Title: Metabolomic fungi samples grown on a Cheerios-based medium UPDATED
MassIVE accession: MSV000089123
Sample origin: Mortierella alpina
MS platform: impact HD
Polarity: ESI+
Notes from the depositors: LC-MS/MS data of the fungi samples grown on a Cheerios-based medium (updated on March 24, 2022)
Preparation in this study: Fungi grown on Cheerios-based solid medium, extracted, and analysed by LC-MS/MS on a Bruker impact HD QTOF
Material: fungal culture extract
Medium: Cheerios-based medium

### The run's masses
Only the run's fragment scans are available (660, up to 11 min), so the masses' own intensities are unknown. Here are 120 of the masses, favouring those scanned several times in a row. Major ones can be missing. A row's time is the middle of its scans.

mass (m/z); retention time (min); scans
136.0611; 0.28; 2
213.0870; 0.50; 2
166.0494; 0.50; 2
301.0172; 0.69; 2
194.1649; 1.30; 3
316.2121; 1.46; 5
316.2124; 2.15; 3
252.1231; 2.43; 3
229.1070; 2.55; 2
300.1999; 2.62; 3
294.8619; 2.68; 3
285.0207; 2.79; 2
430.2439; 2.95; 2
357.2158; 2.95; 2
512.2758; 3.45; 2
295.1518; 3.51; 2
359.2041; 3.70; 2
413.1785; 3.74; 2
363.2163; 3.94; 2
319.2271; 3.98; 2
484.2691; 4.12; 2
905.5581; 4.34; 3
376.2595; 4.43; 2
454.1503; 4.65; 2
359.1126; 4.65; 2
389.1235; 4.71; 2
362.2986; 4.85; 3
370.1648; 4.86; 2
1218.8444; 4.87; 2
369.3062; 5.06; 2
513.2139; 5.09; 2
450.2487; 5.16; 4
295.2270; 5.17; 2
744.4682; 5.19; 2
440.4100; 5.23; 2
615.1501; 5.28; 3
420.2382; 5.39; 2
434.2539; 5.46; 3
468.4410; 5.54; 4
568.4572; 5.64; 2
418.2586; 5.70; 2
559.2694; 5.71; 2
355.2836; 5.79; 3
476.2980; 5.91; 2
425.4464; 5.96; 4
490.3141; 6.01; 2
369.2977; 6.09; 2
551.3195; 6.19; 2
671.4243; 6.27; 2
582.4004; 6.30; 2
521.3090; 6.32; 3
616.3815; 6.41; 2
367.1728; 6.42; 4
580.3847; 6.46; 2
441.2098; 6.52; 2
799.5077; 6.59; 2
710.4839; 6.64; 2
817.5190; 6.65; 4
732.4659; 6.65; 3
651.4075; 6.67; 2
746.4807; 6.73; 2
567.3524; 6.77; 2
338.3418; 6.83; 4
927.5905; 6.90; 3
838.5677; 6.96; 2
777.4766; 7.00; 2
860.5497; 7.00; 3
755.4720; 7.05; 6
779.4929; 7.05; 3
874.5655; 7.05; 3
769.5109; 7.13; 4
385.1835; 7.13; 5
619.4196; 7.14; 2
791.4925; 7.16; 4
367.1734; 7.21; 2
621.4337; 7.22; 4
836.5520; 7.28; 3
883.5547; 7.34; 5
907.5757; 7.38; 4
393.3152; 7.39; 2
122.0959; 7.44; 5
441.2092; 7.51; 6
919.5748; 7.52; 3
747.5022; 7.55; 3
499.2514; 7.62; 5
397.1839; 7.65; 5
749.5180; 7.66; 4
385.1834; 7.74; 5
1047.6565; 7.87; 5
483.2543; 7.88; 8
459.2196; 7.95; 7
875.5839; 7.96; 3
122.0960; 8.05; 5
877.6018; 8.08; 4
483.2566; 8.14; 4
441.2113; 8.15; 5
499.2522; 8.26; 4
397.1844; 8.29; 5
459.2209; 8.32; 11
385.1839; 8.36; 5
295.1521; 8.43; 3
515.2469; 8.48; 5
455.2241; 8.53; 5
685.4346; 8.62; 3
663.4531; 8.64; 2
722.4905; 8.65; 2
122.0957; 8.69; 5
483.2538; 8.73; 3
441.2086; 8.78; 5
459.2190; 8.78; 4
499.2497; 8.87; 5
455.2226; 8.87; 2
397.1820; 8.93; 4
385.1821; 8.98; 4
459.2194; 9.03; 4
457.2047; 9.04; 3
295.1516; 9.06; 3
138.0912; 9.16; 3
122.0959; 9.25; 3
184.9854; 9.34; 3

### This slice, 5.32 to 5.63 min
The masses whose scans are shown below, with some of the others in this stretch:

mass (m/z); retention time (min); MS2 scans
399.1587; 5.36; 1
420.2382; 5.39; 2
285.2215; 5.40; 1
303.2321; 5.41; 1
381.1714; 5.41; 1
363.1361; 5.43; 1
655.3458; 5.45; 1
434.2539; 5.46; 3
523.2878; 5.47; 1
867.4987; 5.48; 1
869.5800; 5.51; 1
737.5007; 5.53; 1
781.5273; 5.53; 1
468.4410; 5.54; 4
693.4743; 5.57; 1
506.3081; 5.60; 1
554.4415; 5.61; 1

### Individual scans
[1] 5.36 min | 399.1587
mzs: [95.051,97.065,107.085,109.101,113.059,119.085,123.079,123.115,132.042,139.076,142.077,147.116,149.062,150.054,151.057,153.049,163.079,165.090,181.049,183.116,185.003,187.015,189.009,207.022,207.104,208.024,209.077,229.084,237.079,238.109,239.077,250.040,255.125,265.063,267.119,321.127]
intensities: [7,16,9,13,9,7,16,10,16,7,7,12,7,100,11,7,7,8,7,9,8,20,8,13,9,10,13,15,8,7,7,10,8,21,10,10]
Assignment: By mass alone: 147.116 C11H15+, 119.085 C9H11+, 113.059 C6H9O2+, 109.101 C8H13+, 107.085 C8H11+, 97.065 C6H9O+. Formula: undetermined. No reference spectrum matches.

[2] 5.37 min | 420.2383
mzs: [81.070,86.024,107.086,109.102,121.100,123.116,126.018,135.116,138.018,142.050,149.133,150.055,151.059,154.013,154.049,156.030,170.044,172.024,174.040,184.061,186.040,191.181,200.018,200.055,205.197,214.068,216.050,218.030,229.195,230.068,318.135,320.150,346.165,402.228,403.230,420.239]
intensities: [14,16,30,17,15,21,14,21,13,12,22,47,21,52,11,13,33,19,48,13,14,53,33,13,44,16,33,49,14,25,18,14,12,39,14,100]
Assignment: Best ion formula, uncertain: C23H34NO6+.
Assigned peaks:
81.070 C6H9+
86.024 C3H4NO2+
107.086 C8H11+
109.102 C8H13+
121.100 C9H13+
123.116 C9H15+
126.018 C5H4NO3+
135.116 C10H15+
138.018 C6H4NO3+
142.050 C6H8NO3+
149.133 C11H17+
150.055 C8H8NO2+
154.013 C6H4NO4+
154.049 C7H8NO3+
170.044 C7H8NO4+
172.024 C6H6NO5+
200.018 C7H6NO6+
200.055 C8H10NO5+
216.050 C8H10NO6+
229.195 C17H25+
346.165 C19H24NO5+ (C4H10O lost)
402.228 C23H32NO5+ (H2O lost)
420.239 precursor

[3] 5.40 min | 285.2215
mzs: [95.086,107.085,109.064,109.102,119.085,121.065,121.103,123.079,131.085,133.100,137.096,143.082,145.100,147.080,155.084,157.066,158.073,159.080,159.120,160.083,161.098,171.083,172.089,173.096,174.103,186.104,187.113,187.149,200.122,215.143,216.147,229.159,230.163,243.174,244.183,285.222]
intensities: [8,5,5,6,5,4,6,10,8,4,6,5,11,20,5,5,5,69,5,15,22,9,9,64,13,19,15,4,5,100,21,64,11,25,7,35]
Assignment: Ion formula C20H29O+; adduct and structure open.
Chance of each structure for C20H30O2 [M+H-H2O]+:
8,19-dihydroxyserrulat-14-ene, CC(C)=CCCC(C)C1CCC(C)c2c(O)cc(CO)cc21 0.15
other 0.85
Assigned peaks:
95.086 C7H11+
107.085 C8H11+
109.064 C7H9O+
119.085 C9H11+
121.065 C8H9O+
123.079 C8H11O+
131.085 C10H11+
137.096 C9H13O+
145.100 C11H13+
147.080 C10H11O+
155.084 C12H11+
159.080 C11H11O+
173.096 C12H13O+
174.103 C12H14O+•
186.104 C13H14O+•
215.143 C15H19O+ (C5H10 lost)
229.159 C16H21O+ (C4H8 lost)
243.174 C17H23O+ (C3H6 lost)
285.222 precursor

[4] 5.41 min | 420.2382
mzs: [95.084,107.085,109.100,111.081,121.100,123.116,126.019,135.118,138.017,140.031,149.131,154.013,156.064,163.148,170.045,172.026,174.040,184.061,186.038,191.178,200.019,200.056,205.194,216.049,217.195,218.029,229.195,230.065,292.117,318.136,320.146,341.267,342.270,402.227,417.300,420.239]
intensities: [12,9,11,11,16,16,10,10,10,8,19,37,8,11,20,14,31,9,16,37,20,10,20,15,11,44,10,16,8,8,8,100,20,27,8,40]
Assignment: Neutral losses: H2O to 402.227. By mass alone: 163.148 C12H19+, 154.013 C6H4NO4+, 126.019 C5H4NO3+, 123.116 C9H15+, 107.085 C8H11+. Formula: undetermined. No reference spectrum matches.

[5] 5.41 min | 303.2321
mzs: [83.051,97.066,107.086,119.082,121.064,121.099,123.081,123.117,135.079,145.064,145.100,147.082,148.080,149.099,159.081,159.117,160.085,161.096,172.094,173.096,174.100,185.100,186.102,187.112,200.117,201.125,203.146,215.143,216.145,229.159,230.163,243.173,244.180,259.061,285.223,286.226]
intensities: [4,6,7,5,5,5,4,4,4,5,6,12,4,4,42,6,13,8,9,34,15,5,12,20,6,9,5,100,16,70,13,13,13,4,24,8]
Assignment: C20H31O2+; most likely C20H30O2 as [M+H]+. No structure assigned.

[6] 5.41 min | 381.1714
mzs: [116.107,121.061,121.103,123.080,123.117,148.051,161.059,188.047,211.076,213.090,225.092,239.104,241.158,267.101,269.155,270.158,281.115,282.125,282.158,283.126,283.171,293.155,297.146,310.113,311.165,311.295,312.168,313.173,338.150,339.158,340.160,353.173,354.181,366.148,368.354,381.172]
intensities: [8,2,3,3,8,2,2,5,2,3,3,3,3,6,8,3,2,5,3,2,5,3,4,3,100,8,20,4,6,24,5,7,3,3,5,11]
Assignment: Best ion formula, uncertain: C23H25O5+. This scan alone may not settle the call.

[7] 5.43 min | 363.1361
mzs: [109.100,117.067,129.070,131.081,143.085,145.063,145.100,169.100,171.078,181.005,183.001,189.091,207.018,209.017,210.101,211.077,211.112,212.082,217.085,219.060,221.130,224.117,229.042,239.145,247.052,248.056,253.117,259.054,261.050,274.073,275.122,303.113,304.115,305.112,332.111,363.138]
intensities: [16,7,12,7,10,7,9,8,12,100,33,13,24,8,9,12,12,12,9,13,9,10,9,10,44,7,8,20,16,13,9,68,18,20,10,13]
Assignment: Neutral losses: C2H4O2 to 303.113. By mass alone: 169.100 C13H13+, 143.085 C11H11+, 131.081 C5H11N2O2+, 129.070 C10H9+, 109.100 C8H13+. Formula: undetermined. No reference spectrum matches.

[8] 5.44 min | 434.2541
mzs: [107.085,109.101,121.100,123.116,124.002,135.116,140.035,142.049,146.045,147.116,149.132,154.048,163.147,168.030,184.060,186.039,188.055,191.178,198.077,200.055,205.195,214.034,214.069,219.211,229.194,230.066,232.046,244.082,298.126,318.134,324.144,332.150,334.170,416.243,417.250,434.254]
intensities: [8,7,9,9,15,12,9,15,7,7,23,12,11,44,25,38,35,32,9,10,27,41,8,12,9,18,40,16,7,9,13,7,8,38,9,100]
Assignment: C24H36NO6+; most likely C24H35NO6 as [M+H]+. No structure assigned.
Assigned peaks:
107.085 C8H11+
109.101 C8H13+
121.100 C9H13+
123.116 C9H15+
135.116 C10H15+
142.049 C6H8NO3+
146.045 C5H8NO4+
147.116 C11H15+
149.132 C11H17+
154.048 C7H8NO3+
163.147 C12H19+
184.060 C8H10NO4+
186.039 C7H8NO5+
188.055 C7H10NO5+
191.178 C14H23+
200.055 C8H10NO5+
205.195 C15H25+
214.034 C8H8NO6+
219.211 C16H27+
229.194 C17H25+
230.066 C9H12NO6+
324.144 C16H22NO6+
416.243 C24H34NO5+ (H2O lost)
417.250 C24H35NO5+•
434.254 precursor

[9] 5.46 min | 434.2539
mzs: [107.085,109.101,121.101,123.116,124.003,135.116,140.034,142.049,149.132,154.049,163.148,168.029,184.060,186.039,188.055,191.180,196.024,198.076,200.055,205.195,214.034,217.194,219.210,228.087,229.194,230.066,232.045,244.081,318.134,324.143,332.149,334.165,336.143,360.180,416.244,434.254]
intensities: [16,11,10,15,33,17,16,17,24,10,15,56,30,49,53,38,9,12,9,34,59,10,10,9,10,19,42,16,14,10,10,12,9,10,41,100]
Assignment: Best ion formula, uncertain: C24H36NO6+.
Assigned peaks:
107.085 C8H11+
109.101 C8H13+
121.101 C9H13+
123.116 C9H15+
135.116 C10H15+
140.034 C6H6NO3+
142.049 C6H8NO3+
149.132 C11H17+
154.049 C7H8NO3+
163.148 C12H19+
168.029 C7H6NO4+
184.060 C8H10NO4+
186.039 C7H8NO5+
188.055 C7H10NO5+
191.180 C14H23+
196.024 C8H6NO5+
198.076 C9H12NO4+
200.055 C8H10NO5+
205.195 C15H25+
214.034 C8H8NO6+
217.194 C16H25+
219.210 C16H27+
229.194 C17H25+
230.066 C9H12NO6+
244.081 C10H14NO6+
318.134 C17H20NO5+
324.143 C16H22NO6+
332.149 C18H22NO5+
334.165 C18H24NO5+
336.143 C17H22NO6+ (C7H14 lost)
360.180 C20H26NO5+ (C4H10O lost)
416.244 C24H34NO5+ (H2O lost)
434.254 precursor

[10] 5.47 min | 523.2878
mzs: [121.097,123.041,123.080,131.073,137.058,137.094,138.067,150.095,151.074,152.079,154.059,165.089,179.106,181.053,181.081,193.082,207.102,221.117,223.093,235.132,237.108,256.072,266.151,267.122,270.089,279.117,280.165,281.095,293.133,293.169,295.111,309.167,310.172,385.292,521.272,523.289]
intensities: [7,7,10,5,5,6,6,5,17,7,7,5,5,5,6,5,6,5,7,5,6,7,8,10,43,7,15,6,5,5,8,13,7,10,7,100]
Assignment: Best ion formula, uncertain: C26H44NaO9+. This ion alone may not settle the call.

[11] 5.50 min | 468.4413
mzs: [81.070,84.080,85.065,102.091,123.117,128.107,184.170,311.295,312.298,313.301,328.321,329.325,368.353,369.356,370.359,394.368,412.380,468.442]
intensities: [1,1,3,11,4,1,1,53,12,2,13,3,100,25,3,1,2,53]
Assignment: Ion formula C29H58NO3+; adduct and structure open.

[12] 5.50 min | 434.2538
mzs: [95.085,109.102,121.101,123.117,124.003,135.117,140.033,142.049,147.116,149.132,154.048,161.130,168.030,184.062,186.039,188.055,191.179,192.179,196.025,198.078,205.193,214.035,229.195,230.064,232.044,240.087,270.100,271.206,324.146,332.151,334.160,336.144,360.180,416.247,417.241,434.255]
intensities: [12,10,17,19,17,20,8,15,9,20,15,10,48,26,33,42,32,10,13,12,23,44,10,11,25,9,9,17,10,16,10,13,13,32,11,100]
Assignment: C24H36NO6+; most likely C24H35NO6 as [M+H]+. No structure assigned.
Assigned peaks:
95.085 C7H11+
109.102 C8H13+
121.101 C9H13+
123.117 C9H15+
135.117 C10H15+
140.033 C6H6NO3+
142.049 C6H8NO3+
147.116 C11H15+
149.132 C11H17+
186.039 C7H8NO5+
188.055 C7H10NO5+
191.179 C14H23+
214.035 C8H8NO6+
229.195 C17H25+
230.064 C9H12NO6+
240.087 C11H14NO5+
271.206 C19H27O+
336.144 C17H22NO6+ (C7H14 lost)
360.180 C20H26NO5+ (C4H10O lost)
434.255 precursor

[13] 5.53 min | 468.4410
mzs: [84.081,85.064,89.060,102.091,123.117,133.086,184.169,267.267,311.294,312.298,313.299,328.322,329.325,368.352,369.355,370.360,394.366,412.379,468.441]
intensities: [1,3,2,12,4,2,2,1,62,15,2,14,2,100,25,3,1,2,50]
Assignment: [M+H]+ of C29H57NO3; a weak lead is CCCCCCCCCCCCCCCCCC(=O)OCCN1C(C)(C)CC(O)CC1(C)C or something close to it.
Assigned peaks:
102.091 C5H12NO+
123.117 C9H15+
311.294 C20H39O2+
368.352 C23H46NO2+
468.441 precursor

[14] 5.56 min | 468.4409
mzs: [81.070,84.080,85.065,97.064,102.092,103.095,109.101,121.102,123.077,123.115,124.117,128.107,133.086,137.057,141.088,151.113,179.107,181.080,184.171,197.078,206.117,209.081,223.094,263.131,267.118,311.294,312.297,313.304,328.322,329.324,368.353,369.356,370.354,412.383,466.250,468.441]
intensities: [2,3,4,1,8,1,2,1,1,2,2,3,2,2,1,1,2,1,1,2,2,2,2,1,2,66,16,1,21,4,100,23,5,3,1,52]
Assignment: [M+H]+ of C29H57NO3; a weak lead is CCCCCCCCCCCCCCCCCC(=O)OCCN1C(C)(C)CC(O)CC1(C)C or something close to it.
Assigned peaks:
102.092 C5H12NO+
311.294 C20H39O2+
368.353 C23H46NO2+
468.441 precursor

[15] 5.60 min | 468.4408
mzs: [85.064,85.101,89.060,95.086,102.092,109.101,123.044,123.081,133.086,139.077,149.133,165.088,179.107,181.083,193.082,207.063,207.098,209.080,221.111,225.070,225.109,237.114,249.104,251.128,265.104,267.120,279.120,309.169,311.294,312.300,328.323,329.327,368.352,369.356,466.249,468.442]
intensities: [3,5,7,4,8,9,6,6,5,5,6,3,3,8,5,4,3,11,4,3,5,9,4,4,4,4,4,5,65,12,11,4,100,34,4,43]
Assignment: Likely CCCCCCCCCCCCCCCCCC(=O)OCCN1C(C)(C)CC(O)CC1(C)C or a close isomer (C29H57NO3, [M+H]+).
Assigned peaks:
85.101 C6H13+
95.086 C7H11+
102.092 C5H12NO+
109.101 C8H13+
149.133 C11H17+
311.294 C20H39O2+
368.352 C23H46NO2+
468.442 precursor

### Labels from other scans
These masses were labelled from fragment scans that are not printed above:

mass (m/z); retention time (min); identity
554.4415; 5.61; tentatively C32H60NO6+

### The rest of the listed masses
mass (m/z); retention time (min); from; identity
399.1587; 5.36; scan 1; unlabelled
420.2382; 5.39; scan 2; tentatively C23H34NO6+
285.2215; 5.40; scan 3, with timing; probably [M+H-H2O]+ of the molecule that gives 303.2321 (C20H30O2)
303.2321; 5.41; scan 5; probably C20H30O2 [M+H]+
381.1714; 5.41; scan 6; tentatively C23H25O5+
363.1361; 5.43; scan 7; unlabelled
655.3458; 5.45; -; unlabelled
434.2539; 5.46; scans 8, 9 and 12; probably C24H35NO6 [M+H]+
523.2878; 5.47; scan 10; tentatively C26H44NaO9+
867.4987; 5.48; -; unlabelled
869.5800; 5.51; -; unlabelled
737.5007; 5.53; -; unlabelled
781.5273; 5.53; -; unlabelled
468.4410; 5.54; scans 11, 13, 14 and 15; likely CCCCCCCCCCCCCCCCCC(=O)OCCN1C(C)(C)CC(O)CC1(C)C or an isomer, C29H57NO3 [M+H]+, usually a lab contaminant
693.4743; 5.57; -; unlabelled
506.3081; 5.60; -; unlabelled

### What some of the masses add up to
- At 5.41 min, 2 masses probably come from one molecule, C20H30O2: 303.2321 [M+H]+ and 285.2215 [M+H-H2O]+.